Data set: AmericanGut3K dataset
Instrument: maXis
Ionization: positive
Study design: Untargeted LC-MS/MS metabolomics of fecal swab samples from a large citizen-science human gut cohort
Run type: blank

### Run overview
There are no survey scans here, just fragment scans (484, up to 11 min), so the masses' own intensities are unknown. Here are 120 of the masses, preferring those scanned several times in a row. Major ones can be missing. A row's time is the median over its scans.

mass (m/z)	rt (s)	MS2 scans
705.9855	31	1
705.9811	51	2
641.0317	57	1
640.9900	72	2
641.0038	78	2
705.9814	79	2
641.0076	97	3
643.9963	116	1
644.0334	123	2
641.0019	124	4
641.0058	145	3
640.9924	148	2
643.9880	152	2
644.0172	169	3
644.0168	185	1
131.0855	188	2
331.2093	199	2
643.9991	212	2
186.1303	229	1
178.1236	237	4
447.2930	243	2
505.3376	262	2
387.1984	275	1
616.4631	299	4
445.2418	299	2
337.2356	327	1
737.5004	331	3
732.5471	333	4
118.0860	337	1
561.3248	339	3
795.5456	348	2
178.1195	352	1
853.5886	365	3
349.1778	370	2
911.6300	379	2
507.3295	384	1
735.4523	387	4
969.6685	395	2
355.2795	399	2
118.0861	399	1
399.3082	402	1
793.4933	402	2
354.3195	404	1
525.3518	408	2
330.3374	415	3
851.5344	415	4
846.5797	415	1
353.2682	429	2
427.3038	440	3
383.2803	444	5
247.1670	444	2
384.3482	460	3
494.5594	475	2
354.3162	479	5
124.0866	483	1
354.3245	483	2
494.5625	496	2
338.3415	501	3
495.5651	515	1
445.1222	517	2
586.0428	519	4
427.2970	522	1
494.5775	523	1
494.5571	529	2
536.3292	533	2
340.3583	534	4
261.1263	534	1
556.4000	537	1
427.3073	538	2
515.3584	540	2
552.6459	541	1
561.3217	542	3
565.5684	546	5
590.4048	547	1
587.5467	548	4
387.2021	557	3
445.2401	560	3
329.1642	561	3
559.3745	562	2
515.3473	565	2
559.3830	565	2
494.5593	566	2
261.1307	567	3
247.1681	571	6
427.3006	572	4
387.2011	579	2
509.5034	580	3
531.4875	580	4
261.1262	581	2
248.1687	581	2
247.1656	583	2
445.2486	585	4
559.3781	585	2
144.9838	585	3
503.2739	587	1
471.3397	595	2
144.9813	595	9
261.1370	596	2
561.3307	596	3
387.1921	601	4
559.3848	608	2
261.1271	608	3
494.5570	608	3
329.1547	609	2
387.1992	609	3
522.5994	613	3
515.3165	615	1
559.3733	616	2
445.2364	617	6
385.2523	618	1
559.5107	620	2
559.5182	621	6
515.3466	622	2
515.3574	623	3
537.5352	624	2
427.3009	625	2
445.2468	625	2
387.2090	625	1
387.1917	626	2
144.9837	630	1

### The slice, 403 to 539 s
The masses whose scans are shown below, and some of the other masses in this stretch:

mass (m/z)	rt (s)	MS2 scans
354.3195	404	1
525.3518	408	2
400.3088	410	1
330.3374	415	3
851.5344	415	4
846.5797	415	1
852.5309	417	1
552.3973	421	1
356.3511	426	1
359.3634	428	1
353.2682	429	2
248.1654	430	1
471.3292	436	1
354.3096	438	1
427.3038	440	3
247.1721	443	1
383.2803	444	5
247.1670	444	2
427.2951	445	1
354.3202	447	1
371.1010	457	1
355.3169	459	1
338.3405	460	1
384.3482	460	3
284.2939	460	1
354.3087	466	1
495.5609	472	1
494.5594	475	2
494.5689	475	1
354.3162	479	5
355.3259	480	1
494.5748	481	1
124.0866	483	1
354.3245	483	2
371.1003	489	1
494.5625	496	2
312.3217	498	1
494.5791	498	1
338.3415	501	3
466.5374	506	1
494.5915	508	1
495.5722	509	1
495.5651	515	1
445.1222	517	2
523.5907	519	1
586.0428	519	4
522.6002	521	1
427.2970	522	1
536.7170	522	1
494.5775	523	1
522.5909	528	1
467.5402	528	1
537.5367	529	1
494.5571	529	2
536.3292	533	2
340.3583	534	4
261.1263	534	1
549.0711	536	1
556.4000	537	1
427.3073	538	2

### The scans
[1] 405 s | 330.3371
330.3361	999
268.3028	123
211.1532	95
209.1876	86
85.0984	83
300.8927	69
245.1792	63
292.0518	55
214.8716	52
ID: Tentative composition C20H44NO2+.

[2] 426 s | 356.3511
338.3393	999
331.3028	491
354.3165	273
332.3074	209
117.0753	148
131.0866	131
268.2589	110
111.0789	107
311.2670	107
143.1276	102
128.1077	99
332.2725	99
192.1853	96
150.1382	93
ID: Tentative composition C22H46NO2+.

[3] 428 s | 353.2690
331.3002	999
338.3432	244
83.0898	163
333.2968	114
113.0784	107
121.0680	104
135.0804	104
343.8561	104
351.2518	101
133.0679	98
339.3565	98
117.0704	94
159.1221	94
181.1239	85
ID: Small ions: 135.0804 C9H11O+, 117.0704 C9H9+. No confident formula. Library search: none.

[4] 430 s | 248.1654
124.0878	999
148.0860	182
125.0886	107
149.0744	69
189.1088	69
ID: Candidate ion formulas, none certain: C15H22NO2+ 0.15. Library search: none.

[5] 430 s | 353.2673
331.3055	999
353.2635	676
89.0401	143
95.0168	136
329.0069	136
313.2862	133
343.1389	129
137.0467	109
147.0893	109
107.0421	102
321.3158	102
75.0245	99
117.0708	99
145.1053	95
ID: The ion is C19H38NaO4+. Another ion of the same compound would help confirm this. Much of the strong signal is not assigned to this ion.

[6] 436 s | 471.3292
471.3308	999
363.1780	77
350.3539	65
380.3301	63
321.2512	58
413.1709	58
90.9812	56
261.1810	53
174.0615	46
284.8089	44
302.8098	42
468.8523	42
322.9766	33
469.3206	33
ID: Tentative composition C24H48NaO7+. Another ion of the same compound would help confirm this.

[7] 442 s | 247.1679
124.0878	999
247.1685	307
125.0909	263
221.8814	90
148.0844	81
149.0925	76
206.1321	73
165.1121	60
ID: Tentative composition C12H19N6+. A better scan would help confirm this.

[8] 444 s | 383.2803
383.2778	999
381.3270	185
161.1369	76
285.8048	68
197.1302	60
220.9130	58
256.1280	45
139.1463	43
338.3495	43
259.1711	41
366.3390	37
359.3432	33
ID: Tentative composition C22H39O5+. A better scan would help confirm this.

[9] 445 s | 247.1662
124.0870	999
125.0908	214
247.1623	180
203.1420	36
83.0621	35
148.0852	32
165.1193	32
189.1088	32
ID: The ion is C12H19N6+. A better scan would help confirm this. Confidence 0.96.
Peaks: 124.0870 C6H10N3+ (C6H9N3 lost)

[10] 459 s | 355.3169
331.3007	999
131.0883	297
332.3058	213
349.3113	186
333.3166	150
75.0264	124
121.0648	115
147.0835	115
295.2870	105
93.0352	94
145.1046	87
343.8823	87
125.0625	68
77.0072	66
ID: Small ions: 121.0648 C8H9O+. No confident formula. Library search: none.

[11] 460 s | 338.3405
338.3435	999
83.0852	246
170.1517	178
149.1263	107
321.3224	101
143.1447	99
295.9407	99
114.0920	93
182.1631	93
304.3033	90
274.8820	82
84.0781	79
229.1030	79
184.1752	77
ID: Tentative composition C22H44NO+.

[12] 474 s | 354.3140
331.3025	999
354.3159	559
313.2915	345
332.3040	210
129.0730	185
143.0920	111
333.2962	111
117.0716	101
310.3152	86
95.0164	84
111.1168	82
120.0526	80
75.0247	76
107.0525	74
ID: Small ions: 143.0920 C5H11N4O+, 111.1168 C8H15+. No confident formula. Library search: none.

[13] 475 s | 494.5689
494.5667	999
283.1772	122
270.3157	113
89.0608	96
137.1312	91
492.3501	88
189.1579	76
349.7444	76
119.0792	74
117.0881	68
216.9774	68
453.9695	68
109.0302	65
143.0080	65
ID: Tentative composition C34H72N+. A better scan would help confirm this.

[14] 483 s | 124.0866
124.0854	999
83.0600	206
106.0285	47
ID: The ion is C6H10N3+. A better scan would help confirm this. Confidence 0.98.
Peaks: 124.0854 precursor; 83.0600 C4H7N2+ (C2H3N lost)

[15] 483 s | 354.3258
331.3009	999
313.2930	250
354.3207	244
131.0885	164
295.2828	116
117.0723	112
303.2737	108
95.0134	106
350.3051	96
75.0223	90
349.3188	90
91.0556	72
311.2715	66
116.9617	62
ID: Small ions: 95.0134 C5H3O2+. No confident formula. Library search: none.

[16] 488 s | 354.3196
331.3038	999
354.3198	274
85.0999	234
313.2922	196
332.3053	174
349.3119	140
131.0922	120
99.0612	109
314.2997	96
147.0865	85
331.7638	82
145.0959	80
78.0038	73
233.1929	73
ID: Small ions: 145.0959 C6H13N2O2+. No confident formula. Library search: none.

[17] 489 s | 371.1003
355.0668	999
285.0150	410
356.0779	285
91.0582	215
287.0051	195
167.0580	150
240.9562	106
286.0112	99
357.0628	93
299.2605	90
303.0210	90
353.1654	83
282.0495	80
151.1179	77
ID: Likely siloxane background ion. Confidence 0.95.

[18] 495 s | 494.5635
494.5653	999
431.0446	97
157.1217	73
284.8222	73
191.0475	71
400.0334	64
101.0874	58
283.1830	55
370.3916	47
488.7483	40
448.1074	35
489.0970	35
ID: Tentative composition C34H72N+. A better scan would help confirm this.

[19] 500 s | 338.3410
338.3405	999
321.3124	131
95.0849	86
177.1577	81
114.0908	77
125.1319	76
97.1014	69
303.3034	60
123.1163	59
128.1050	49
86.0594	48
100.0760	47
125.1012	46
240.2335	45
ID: The ion is C22H44NO+.

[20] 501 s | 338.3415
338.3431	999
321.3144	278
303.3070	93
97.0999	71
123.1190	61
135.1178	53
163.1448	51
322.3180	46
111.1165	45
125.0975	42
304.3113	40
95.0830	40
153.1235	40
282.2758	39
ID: The ion is C22H44NO+. A better scan would help confirm this.

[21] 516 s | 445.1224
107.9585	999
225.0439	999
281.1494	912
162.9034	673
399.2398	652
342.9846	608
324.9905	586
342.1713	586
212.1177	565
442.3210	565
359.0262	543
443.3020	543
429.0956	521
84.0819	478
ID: Tentative composition C20H26KN2O5S+. A better scan would help confirm this.

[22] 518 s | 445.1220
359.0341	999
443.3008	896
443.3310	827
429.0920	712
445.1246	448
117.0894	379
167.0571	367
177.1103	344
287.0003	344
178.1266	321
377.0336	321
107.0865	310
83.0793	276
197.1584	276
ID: Tentative composition C20H26KN2O5S+. A better scan would help confirm this.

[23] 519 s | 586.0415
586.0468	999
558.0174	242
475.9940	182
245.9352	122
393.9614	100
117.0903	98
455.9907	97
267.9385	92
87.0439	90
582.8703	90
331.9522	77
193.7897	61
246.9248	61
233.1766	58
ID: Small ions: 87.0439 C4H7O2+. No confident formula. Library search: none.

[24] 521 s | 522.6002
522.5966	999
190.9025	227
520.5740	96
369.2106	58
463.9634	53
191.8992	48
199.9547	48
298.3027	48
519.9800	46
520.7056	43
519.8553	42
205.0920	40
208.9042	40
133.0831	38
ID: Tentative composition C36H76N+. A better scan would help confirm this.

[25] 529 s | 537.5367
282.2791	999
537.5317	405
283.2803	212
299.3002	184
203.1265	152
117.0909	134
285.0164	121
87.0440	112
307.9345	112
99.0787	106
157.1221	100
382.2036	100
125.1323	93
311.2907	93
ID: Ion C34H69N2O2+, likely [M+H]+ of C34H68N2O2; structure open. Confidence 0.75. Likely class: Fatty Acyls.
Chance of each structure for C34H68N2O2 [M+H]+: N-[2-(hexadecanoylamino)ethyl]hexadecanamide, CCCCCCCCCCCCCCCC(=O)NCCNC(=O)CCCCCCCCCCCCCCC 0.38; 2-hexyl-N-[2-(2-hexyldecanoylamino)ethyl]decanamide, CCCCCCCCC(CCCCCC)C(=O)NCCNC(=O)C(CCCCCC)CCCCCCCC 0.05; something else 0.57
Peaks: 537.5317 precursor; 282.2791 C18H36NO+; 157.1221 C9H17O2+; 125.1323 C9H17+; 117.0909 C6H13O2+; 87.0440 C4H7O2+

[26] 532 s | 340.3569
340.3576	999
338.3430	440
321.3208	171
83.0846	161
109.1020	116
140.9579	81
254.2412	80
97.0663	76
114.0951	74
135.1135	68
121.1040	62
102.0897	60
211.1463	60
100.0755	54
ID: Tentative composition C22H46NO+.

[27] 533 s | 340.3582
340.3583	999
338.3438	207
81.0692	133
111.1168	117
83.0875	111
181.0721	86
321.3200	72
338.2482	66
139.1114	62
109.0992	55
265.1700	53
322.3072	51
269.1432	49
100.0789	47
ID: Tentative composition C22H46NO+.

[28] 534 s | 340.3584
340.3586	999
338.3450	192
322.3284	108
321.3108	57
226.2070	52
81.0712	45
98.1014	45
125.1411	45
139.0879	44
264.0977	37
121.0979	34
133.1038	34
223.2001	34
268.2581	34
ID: Tentative composition C22H46NO+. A better scan would help confirm this.

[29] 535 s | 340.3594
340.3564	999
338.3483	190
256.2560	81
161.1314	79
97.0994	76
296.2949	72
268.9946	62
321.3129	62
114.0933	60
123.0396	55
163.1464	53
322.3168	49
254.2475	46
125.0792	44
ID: Tentative composition C22H46NO+. A better scan would help confirm this.

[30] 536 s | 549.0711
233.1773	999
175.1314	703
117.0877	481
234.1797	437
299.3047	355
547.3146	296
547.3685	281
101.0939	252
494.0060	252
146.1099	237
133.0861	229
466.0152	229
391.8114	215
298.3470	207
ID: Small ions: 133.0861 C6H13O3+. No confident formula. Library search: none.

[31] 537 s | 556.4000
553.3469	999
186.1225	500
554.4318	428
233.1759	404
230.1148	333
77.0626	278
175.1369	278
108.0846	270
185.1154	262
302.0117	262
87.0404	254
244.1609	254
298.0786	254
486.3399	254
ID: Tentative composition C34H54NO5+. A better scan would help confirm this. Much of the strong signal is not assigned to this ion.

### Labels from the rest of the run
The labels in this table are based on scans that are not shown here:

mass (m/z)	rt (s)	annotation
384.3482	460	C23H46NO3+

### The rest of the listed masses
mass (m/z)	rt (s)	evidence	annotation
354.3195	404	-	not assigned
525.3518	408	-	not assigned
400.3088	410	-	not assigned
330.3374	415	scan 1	tentatively C20H44NO2+
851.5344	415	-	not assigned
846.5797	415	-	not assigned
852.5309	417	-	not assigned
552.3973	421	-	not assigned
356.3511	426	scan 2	tentatively C22H46NO2+
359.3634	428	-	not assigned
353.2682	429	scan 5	probably C19H38NaO4+ (the spectrum may be mixed)
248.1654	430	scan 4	not assigned
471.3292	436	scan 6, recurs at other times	tentatively C24H48NaO7+ (perhaps background, or a peak's tail)
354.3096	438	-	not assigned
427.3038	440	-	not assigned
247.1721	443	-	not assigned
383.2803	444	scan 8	tentatively C22H39O5+
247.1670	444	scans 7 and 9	tentatively C12H19N6+
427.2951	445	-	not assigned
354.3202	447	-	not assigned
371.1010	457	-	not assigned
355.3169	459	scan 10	not assigned
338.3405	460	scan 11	tentatively C22H44NO+
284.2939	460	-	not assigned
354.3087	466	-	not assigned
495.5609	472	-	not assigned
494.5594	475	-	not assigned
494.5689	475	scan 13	tentatively C34H72N+
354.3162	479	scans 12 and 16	not assigned
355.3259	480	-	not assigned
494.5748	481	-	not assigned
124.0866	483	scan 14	probably C6H10N3+
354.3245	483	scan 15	not assigned
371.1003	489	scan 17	probably a siloxane background ion
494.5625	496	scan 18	tentatively C34H72N+
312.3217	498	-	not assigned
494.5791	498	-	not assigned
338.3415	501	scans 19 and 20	probably C22H44NO+
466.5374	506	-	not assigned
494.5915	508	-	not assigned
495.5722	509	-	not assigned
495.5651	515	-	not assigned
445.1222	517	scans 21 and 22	tentatively C20H26KN2O5S+
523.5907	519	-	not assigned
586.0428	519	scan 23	not assigned
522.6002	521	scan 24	tentatively C36H76N+
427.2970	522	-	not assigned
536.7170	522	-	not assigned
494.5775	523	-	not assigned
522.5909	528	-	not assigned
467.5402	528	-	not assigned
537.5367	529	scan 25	probably C34H68N2O2 [M+H]+
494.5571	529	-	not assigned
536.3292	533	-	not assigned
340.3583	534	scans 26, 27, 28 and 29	tentatively C22H46NO+
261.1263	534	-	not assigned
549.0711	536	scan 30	not assigned
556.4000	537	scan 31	tentatively C34H54NO5+ (the spectrum may be mixed)
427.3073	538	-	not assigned